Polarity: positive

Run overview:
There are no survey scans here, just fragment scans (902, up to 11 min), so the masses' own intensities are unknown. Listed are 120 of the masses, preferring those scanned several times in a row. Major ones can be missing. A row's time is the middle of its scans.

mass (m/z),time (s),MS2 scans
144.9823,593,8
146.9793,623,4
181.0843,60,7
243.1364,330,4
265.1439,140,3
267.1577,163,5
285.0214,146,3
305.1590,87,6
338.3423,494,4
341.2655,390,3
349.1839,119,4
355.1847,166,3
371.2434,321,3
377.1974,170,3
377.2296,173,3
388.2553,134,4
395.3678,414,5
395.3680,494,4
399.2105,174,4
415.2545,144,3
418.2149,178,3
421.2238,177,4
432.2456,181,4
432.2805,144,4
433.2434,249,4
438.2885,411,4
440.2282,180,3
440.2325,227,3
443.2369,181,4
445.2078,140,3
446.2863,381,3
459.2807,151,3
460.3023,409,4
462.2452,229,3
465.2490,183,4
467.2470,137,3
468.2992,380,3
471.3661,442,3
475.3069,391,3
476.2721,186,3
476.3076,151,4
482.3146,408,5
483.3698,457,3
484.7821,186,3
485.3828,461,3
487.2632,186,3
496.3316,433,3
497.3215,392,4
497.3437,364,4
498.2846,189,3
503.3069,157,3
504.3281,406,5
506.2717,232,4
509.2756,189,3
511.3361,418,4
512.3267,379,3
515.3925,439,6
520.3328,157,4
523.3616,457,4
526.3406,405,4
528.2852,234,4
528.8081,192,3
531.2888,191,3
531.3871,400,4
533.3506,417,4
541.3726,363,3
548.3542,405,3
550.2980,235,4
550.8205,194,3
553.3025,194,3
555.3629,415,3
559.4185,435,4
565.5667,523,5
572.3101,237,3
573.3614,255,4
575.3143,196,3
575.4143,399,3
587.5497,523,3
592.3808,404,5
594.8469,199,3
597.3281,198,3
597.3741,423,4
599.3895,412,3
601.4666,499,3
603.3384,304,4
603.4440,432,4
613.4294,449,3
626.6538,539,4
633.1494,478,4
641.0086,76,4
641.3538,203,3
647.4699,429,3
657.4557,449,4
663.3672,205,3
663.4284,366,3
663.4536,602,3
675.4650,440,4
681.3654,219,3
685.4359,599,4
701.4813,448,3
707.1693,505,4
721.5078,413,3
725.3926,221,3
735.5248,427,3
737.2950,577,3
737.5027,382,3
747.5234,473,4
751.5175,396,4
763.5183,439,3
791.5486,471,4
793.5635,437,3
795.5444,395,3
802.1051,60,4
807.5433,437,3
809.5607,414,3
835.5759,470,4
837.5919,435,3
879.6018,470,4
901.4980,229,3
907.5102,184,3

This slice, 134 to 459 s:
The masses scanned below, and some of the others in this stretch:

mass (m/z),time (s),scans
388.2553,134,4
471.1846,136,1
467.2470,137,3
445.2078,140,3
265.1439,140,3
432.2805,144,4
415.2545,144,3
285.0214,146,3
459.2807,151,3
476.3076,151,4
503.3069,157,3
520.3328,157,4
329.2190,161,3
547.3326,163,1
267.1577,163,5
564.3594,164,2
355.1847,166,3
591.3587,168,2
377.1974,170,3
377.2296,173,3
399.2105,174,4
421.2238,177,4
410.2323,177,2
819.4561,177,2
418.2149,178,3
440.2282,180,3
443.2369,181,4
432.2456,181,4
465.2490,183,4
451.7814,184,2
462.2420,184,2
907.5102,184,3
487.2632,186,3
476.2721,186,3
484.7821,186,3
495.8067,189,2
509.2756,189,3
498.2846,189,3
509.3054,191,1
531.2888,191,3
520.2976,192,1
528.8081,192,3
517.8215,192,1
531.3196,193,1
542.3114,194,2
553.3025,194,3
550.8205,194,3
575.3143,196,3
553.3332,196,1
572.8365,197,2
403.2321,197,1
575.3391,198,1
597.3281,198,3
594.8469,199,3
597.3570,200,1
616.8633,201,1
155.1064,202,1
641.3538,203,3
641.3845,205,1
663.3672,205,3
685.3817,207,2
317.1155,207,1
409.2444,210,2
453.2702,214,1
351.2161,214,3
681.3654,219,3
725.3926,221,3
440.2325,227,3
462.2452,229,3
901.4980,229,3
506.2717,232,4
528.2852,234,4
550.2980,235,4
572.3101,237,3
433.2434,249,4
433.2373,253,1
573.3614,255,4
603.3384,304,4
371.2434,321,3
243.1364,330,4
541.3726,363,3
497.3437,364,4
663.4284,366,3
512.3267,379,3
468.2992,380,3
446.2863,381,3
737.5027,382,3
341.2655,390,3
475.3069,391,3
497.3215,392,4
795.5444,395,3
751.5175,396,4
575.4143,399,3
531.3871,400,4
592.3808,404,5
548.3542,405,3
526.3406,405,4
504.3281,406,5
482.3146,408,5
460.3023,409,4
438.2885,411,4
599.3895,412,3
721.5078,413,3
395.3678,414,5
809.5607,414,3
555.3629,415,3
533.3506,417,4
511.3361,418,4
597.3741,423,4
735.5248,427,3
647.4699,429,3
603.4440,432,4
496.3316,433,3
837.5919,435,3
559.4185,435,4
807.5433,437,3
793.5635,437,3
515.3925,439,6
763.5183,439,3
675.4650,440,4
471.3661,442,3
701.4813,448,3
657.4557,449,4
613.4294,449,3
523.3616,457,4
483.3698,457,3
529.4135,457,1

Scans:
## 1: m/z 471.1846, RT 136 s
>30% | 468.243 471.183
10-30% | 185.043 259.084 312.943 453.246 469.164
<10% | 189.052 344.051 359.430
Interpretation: Ion formula probably C20H32NaO11+. Another ion of the same compound would help confirm this.

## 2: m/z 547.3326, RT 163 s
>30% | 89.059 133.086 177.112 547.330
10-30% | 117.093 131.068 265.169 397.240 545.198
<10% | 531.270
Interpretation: Likely dodecaethylene glycol, OCCOCCOCCOCCOCCOCCOCCOCCOCCOCCOCCOCCO (C24H50O13, [M+H]+). Estimated probability 0.82.
Peaks:
89.059: C4H9O2+ (piece *CCOCCO)
133.086: C6H13O3+ (piece *CCOCCOCCO)
177.112: C8H17O4+ (piece *CCOCCOCCOCCO)
547.330: C24H51O13+ precursor
Candidates for C24H50O13 [M+H]+, with the chance of each:
0.82 dodecaethylene glycol, OCCOCCOCCOCCOCCOCCOCCOCCOCCOCCOCCOCCO
0.08 OCCOCCOCCOCCOCCOCCCCOCCOCCOCCOCCOCCOO
0.10 none of these

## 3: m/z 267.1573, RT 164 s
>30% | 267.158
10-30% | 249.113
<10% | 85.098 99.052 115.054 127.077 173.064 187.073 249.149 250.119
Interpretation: Ion formula probably C13H24NaO4+. This scan alone may not settle the call.

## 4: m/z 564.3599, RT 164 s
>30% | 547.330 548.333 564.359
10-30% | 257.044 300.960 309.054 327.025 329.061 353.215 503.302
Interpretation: Comes out with scan 2, and the two masses fit one molecule, C24H50O13, as [M+H]+ there and [M+NH4]+ here. So this ion is probably C24H54NO13+.

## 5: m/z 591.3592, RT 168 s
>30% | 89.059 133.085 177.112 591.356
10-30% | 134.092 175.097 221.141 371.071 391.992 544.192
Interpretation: Likely HO-PEG13-OH, OCCOCCOCCOCCOCCOCCOCCOCCOCCOCCOCCOCCOCCO (C26H54O14, [M+H]+). Estimated probability 0.83. Likely class: Organooxygen compounds.
Peaks:
89.059: C4H9O2+ (piece *CCOCCO)
133.085: C6H13O3+ (piece *CCOCCOCCO)
177.112: C8H17O4+ (piece *CCOCCOCCOCCO)
591.356: C26H55O14+ precursor
Candidates for C26H54O14 [M+H]+, with the chance of each:
0.83 HO-PEG13-OH, OCCOCCOCCOCCOCCOCCOCCOCCOCCOCCOCCOCCOCCO
0.17 none of these

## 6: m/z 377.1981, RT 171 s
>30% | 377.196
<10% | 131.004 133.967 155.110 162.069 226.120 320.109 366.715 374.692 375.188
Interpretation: No annotation.

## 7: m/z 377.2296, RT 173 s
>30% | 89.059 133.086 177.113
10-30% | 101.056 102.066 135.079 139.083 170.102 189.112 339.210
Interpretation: Low-mass fragments fit 133.086 C6H13O3+. Commonly read as 133.086 (polyethylene glycol unit), though other structures fit.

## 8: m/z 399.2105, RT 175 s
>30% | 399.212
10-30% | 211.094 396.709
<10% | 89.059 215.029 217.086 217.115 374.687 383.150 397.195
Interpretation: Low-mass fragments fit 89.059 C4H9O2+. Commonly read as 89.059 (polyethylene glycol unit), though other structures fit.

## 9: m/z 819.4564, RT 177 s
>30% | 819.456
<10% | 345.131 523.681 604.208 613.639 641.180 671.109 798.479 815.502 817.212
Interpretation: Ion formula probably C35H72NaO19+. Another ion of the same compound would help confirm this.

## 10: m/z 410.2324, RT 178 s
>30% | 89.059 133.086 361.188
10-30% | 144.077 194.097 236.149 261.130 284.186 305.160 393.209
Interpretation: Ion formula probably C25H32NO4+.

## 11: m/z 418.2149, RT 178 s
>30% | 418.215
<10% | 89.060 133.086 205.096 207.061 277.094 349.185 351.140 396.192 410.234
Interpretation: Low-mass fragments fit 133.086 C6H13O3+, 89.060 C4H9O2+. Commonly read as 133.086 (polyethylene glycol unit), 89.060 (polyethylene glycol unit), though other structures fit.

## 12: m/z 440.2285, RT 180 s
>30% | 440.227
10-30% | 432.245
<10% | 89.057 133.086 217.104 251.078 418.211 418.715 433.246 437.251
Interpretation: Ion formula probably C22H34NO8+. This scan alone may not settle the call.

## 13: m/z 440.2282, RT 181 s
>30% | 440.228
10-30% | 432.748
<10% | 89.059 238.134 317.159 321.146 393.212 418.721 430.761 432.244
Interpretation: Ion formula probably C22H34NO8+. This scan alone may not settle the call.

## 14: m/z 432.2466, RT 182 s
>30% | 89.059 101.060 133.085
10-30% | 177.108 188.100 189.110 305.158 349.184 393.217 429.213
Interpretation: Low-mass fragments fit 101.060 C5H9O2+, 89.059 C4H9O2+. Commonly read as 89.059 (polyethylene glycol unit), though other structures fit.

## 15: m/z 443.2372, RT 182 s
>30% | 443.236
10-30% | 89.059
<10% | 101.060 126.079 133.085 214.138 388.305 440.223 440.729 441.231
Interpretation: Low-mass fragments fit 101.060 C5H9O2+, 89.059 C4H9O2+. Commonly read as 89.059 (polyethylene glycol unit), though other structures fit.

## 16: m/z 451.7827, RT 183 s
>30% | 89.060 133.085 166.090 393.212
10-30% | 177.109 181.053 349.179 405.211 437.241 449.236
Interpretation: Low-mass fragments fit 89.060 C4H9O2+. Commonly read as 89.060 (polyethylene glycol unit), though other structures fit.

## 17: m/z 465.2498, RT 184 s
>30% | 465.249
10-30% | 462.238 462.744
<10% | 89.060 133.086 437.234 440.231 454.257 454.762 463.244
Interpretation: Low-mass fragments fit 133.086 C6H13O3+, 89.060 C4H9O2+. Commonly read as 133.086 (polyethylene glycol unit), though other structures fit.

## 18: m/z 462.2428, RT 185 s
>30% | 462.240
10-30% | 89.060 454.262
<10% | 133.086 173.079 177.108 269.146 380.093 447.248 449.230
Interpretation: Low-mass fragments fit 133.086 C6H13O3+, 89.060 C4H9O2+. Commonly read as 133.086 (polyethylene glycol unit), 89.060 (polyethylene glycol unit), though other structures fit.

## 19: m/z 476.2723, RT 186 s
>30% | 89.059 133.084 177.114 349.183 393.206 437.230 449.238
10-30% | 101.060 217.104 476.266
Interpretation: Low-mass fragments fit 101.060 C5H9O2+, 89.059 C4H9O2+. Commonly read as 89.059 (polyethylene glycol unit), though other structures fit.

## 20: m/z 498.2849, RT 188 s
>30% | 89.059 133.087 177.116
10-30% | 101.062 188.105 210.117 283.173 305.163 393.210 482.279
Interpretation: Ion formula probably C29H40NO6+. This scan alone may not settle the call.

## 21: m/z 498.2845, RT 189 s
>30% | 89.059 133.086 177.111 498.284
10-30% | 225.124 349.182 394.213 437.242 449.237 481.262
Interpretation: Ion formula probably C29H40NO6+. This scan alone may not settle the call. Estimated probability 0.72.
Peaks:
349.182: C26H23N+•
394.213: C25H30O4+•
498.284: C29H40NO6+ precursor

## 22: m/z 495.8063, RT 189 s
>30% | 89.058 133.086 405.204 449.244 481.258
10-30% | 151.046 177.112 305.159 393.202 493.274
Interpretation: Low-mass fragments fit 133.086 C6H13O3+. Commonly read as 133.086 (polyethylene glycol unit), though other structures fit.

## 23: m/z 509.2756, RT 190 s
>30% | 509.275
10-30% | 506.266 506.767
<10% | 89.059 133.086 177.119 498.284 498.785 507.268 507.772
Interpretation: Low-mass fragments fit 133.086 C6H13O3+, 89.059 C4H9O2+. Commonly read as 133.086 (polyethylene glycol unit), though other structures fit.

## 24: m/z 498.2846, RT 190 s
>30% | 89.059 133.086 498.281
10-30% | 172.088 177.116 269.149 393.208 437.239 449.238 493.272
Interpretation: Ion formula probably C29H40NO6+. This scan alone may not settle the call. Estimated probability 0.72.
Peaks:
172.088: C12H12O+•
393.208: C28H27NO+•
498.281: C29H40NO6+ precursor

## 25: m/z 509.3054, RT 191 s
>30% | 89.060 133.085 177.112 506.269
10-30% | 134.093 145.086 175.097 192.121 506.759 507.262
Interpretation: Low-mass fragments fit 145.086 C7H13O3+, 89.060 C4H9O2+. Commonly read as 89.060 (polyethylene glycol unit), though other structures fit.

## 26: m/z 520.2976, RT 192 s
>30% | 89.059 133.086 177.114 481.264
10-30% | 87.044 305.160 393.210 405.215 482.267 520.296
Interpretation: Low-mass fragments fit 133.086 C6H13O3+, 89.059 C4H9O2+, 87.044 C4H7O2+. Commonly read as 133.086 (polyethylene glycol unit), 89.059 (polyethylene glycol unit), though other structures fit.

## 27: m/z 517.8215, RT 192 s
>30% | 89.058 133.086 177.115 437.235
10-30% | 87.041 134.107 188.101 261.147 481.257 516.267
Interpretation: Low-mass fragments fit 133.086 C6H13O3+. Commonly read as 133.086 (polyethylene glycol unit), though other structures fit.

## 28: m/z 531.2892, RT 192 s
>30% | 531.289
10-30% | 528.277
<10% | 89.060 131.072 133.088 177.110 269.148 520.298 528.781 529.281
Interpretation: Low-mass fragments fit 89.060 C4H9O2+. Commonly read as 89.060 (polyethylene glycol unit), though other structures fit.

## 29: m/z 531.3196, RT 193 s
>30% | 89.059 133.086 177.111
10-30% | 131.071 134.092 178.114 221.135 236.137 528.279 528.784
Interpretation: Low-mass fragments fit 133.086 C6H13O3+, 89.059 C4H9O2+. Commonly read as 133.086 (polyethylene glycol unit), 89.059 (polyethylene glycol unit), though other structures fit.

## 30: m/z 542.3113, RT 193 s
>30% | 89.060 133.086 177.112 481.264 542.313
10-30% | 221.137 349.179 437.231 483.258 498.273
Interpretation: Low-mass fragments fit 133.086 C6H13O3+, 89.060 C4H9O2+. Commonly read as 133.086 (polyethylene glycol unit), 89.060 (polyethylene glycol unit), though other structures fit.

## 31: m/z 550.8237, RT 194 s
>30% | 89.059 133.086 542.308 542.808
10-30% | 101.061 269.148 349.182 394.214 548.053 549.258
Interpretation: Low-mass fragments fit 133.086 C6H13O3+, 89.059 C4H9O2+. Commonly read as 133.086 (polyethylene glycol unit), 89.059 (polyethylene glycol unit), though other structures fit.

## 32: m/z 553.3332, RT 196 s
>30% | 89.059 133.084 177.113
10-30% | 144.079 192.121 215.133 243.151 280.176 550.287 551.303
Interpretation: Low-mass fragments fit 89.059 C4H9O2+. Commonly read as 89.059 (polyethylene glycol unit), though other structures fit.

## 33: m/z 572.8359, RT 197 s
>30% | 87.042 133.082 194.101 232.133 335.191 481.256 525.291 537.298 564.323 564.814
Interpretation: No confident match or formula.

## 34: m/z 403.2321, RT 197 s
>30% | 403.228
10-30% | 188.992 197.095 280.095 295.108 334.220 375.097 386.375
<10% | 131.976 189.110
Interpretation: Ion formula probably C24H35O3S+. This scan alone may not settle the call.

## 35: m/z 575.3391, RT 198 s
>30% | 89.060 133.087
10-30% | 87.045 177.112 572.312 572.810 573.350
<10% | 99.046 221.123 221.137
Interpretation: Low-mass fragments fit 89.060 C4H9O2+, 87.045 C4H7O2+. Commonly read as 89.060 (polyethylene glycol unit), though other structures fit.

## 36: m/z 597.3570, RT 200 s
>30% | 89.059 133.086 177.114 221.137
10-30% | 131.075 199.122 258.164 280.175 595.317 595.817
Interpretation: Low-mass fragments fit 133.086 C6H13O3+. Commonly read as 133.086 (polyethylene glycol unit), though other structures fit.

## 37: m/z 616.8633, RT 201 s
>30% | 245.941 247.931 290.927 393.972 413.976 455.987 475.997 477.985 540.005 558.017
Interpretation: Reads as inorganic or metal-containing ion. This scan alone may not settle the call. Estimated probability 0.76.

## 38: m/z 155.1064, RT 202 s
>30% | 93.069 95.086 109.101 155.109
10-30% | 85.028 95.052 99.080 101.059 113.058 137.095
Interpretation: Mass differences fit H2O to 137.095, CH2O2 to 109.101. Low-mass fragments fit 109.101 C8H13+, 93.069 C7H9+, 85.028 C4H5O2+.

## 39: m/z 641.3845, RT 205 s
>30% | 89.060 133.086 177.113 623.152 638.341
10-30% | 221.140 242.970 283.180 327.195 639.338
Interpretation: Low-mass fragments fit 133.086 C6H13O3+, 89.060 C4H9O2+. Commonly read as 133.086 (polyethylene glycol unit), 89.060 (polyethylene glycol unit), though other structures fit.

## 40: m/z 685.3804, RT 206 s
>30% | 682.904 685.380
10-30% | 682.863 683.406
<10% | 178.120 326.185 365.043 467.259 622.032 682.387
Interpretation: Ion formula probably C30H62NaO13S+. Another ion of the same compound would help confirm this.

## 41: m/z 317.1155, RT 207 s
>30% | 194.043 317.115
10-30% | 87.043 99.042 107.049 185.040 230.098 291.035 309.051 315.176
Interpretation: Ion formula probably C19H18NaO3+. Another ion of the same compound would help confirm this.

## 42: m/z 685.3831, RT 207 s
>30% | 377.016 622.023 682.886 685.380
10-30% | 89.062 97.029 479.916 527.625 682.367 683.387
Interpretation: Ion formula probably C30H62NaO13S+. Another ion of the same compound would help confirm this.

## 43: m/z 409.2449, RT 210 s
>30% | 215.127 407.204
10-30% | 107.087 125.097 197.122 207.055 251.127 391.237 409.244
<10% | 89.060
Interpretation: Ion formula probably C19H37O9+. This scan alone may not settle the call.

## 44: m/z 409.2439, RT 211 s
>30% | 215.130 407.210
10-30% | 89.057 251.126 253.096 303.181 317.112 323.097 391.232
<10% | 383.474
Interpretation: Ion formula probably C19H37O9+. This scan alone may not settle the call.

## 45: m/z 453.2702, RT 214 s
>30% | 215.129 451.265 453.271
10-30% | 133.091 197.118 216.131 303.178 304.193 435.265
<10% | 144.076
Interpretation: Ion formula probably C21H41O10+. This scan alone may not settle the call.

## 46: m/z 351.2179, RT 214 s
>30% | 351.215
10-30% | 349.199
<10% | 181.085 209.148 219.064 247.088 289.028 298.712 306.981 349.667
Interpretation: Ion formula probably C20H31O5+. This scan alone may not settle the call.

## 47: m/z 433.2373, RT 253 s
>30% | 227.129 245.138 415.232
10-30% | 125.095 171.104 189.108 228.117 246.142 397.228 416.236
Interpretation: No confident match or formula.

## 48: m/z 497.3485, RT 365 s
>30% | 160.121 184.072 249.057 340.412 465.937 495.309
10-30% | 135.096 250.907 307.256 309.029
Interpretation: Unknown.

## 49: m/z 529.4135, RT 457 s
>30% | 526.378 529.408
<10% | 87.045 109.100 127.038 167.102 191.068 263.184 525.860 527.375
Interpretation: Low-mass fragments fit 87.045 C4H7O2+.

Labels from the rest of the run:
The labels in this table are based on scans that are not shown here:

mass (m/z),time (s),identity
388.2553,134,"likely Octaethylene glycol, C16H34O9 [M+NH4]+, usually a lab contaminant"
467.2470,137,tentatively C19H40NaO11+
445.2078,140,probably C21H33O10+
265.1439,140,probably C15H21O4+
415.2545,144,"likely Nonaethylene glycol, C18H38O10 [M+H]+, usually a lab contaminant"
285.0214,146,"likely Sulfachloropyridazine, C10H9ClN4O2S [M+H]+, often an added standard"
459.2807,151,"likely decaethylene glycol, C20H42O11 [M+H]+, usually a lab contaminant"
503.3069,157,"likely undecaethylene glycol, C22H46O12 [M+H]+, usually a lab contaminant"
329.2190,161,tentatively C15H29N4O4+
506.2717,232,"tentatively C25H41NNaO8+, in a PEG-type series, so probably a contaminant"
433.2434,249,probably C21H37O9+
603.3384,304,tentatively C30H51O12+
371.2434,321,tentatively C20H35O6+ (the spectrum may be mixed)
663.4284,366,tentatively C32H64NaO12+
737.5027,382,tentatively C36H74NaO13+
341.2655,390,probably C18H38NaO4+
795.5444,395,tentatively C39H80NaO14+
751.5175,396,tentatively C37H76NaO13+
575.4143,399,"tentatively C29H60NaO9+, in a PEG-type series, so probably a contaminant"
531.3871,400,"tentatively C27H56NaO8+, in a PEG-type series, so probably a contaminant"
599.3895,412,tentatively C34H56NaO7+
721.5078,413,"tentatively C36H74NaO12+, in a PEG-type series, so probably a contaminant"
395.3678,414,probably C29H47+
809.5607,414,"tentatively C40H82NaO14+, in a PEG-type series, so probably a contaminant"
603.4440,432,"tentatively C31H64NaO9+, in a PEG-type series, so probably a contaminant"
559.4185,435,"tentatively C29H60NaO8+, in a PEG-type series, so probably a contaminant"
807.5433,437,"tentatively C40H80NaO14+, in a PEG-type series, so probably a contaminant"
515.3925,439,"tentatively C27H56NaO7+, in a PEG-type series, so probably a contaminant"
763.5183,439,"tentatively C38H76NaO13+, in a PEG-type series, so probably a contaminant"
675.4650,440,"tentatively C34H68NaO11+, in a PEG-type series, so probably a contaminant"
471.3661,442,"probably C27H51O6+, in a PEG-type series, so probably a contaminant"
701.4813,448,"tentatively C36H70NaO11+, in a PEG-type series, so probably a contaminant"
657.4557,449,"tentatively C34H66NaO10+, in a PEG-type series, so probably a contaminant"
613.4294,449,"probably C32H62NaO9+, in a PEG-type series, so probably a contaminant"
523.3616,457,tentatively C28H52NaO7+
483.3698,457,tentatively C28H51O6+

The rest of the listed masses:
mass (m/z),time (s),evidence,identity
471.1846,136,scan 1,tentatively C20H32NaO11+
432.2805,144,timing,"probably [M+NH4]+ of the molecule that gives 415.2545 (likely Nonaethylene glycol), usually a lab contaminant"
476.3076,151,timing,"probably [M+NH4]+ of the molecule that gives 459.2807 (likely decaethylene glycol), usually a lab contaminant"
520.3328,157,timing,"probably [M+NH4]+ of the molecule that gives 503.3069 (likely undecaethylene glycol), usually a lab contaminant"
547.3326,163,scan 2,"likely dodecaethylene glycol, C24H50O13 [M+H]+, usually a lab contaminant"
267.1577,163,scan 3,tentatively C13H24NaO4+
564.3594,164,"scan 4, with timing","probably [M+NH4]+ of the molecule that gives 547.3326 (likely dodecaethylene glycol), usually a lab contaminant"
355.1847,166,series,"probably an ethoxylated polymer, one of a series with steps of C2H4O"
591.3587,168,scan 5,"likely HO-PEG13-OH, C26H54O14 [M+H]+, usually a lab contaminant"
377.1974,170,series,"probably an ethoxylated polymer, one of a series with steps of C2H4O"
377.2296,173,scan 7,unknown
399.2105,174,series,"probably an ethoxylated polymer, one of a series with steps of C2H4O"
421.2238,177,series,"probably an ethoxylated polymer, one of a series with steps of C2H4O"
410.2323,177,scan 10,"tentatively C25H32NO4+, in a PEG-type series, so probably a contaminant"
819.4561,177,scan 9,"tentatively C35H72NaO19+, in a PEG-type series, so probably a contaminant"
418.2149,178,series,"probably an ethoxylated polymer, one of a series with steps of C2H4O"
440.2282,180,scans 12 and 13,"tentatively C22H34NO8+, in a PEG-type series, so probably a contaminant"
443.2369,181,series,"probably an ethoxylated polymer, one of a series with steps of C2H4O"
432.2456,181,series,"probably an ethoxylated polymer, one of a series with steps of C2H4O"
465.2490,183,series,"probably an ethoxylated polymer, one of a series with steps of C2H4O"
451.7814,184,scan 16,unknown
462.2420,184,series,"probably an ethoxylated polymer, one of a series with steps of C2H4O"
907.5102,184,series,"probably an ethoxylated polymer, one of a series with steps of C2H4O"
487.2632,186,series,"probably an ethoxylated polymer, one of a series with steps of C2H4O"
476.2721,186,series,"probably an ethoxylated polymer, one of a series with steps of C2H4O"
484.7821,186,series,"probably an ethoxylated polymer, one of a series with steps of C2H4O"
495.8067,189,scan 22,unknown
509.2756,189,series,"probably an ethoxylated polymer, one of a series with steps of C2H4O"
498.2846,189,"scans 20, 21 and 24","tentatively C29H40NO6+, in a PEG-type series, so probably a contaminant"
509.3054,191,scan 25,unknown
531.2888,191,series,"probably an ethoxylated polymer, one of a series with steps of C2H4O"
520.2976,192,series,"probably an ethoxylated polymer, one of a series with steps of C2H4O"
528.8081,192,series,"probably an ethoxylated polymer, one of a series with steps of C2H4O"
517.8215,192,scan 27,unknown
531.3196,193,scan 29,unknown
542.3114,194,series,"probably an ethoxylated polymer, one of a series with steps of C2H4O"
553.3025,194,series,"probably an ethoxylated polymer, one of a series with steps of C2H4O"
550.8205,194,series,"probably an ethoxylated polymer, one of a series with steps of C2H4O"
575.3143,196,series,"probably an ethoxylated polymer, one of a series with steps of C2H4O"
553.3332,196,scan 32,unknown
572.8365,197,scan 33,unknown
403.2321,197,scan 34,tentatively C24H35O3S+
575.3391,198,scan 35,unknown
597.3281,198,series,"probably an ethoxylated polymer, one of a series with steps of C2H4O"
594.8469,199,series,"probably an ethoxylated polymer, one of a series with steps of C2H4O"
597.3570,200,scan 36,unknown
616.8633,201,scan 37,probably an inorganic or metal-containing ion
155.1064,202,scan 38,unknown
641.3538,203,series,"probably an ethoxylated polymer, one of a series with steps of C2H4O"
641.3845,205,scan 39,unknown
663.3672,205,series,"probably an ethoxylated polymer, one of a series with steps of C2H4O"
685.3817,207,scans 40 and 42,"tentatively C30H62NaO13S+, in a PEG-type series, so probably a contaminant"
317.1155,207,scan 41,tentatively C19H18NaO3+
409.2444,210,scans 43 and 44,tentatively C19H37O9+
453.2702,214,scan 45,tentatively C21H41O10+
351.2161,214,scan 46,tentatively C20H31O5+
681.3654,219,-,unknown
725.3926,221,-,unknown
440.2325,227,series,"probably an ethoxylated polymer, one of a series with steps of C2H4O"
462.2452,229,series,"probably an ethoxylated polymer, one of a series with steps of C2H4O"
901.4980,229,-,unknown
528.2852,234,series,"probably an ethoxylated polymer, one of a series with steps of C2H4O"
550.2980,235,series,"probably an ethoxylated polymer, one of a series with steps of C2H4O"
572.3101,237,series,"probably an ethoxylated polymer, one of a series with steps of C2H4O"
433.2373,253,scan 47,unknown
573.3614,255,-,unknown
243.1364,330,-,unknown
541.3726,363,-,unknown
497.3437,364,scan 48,unknown
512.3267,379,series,"probably an ethoxylated polymer, one of a series with steps of C2H4O"
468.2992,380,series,"probably an ethoxylated polymer, one of a series with steps of C2H4O"
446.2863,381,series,"probably an ethoxylated polymer, one of a series with steps of C2H4O"
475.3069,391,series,"probably an ethoxylated polymer, one of a series with steps of C2H4O"
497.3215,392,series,"probably an ethoxylated polymer, one of a series with steps of C2H4O"
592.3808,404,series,"probably an ethoxylated polymer, one of a series with steps of C2H4O"
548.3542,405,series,"probably an ethoxylated polymer, one of a series with steps of C2H4O"
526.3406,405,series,"probably an ethoxylated polymer, one of a series with steps of C2H4O"
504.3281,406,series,"probably an ethoxylated polymer, one of a series with steps of C2H4O"
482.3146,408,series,"probably an ethoxylated polymer, one of a series with steps of C2H4O"
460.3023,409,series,"probably an ethoxylated polymer, one of a series with steps of C2H4O"
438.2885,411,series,"probably an ethoxylated polymer, one of a series with steps of C2H4O"
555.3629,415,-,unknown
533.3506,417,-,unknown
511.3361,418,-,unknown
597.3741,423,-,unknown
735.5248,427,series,"probably an ethoxylated polymer, one of a series with steps of C2H4O"
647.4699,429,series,"probably an ethoxylated polymer, one of a series with steps of C2H4O"
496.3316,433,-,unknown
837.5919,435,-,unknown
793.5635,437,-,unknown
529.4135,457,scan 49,unknown

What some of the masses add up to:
- At 144 s, 2 masses probably come from one molecule, likely Nonaethylene glycol (C18H38O10), usually a lab contaminant: 415.2545 [M+H]+ and 432.2805 [M+NH4]+.
- At 151 s, 2 masses probably come from one molecule, likely decaethylene glycol (C20H42O11), usually a lab contaminant: 459.2807 [M+H]+ and 476.3076 [M+NH4]+.
- At 157 s, 2 masses probably come from one molecule, likely undecaethylene glycol (C22H46O12), usually a lab contaminant: 503.3069 [M+H]+ and 520.3328 [M+NH4]+.
- At 163 s, 2 masses probably come from one molecule, likely dodecaethylene glycol (C24H50O13), usually a lab contaminant: 547.3326 [M+H]+ and 564.3594 [M+NH4]+.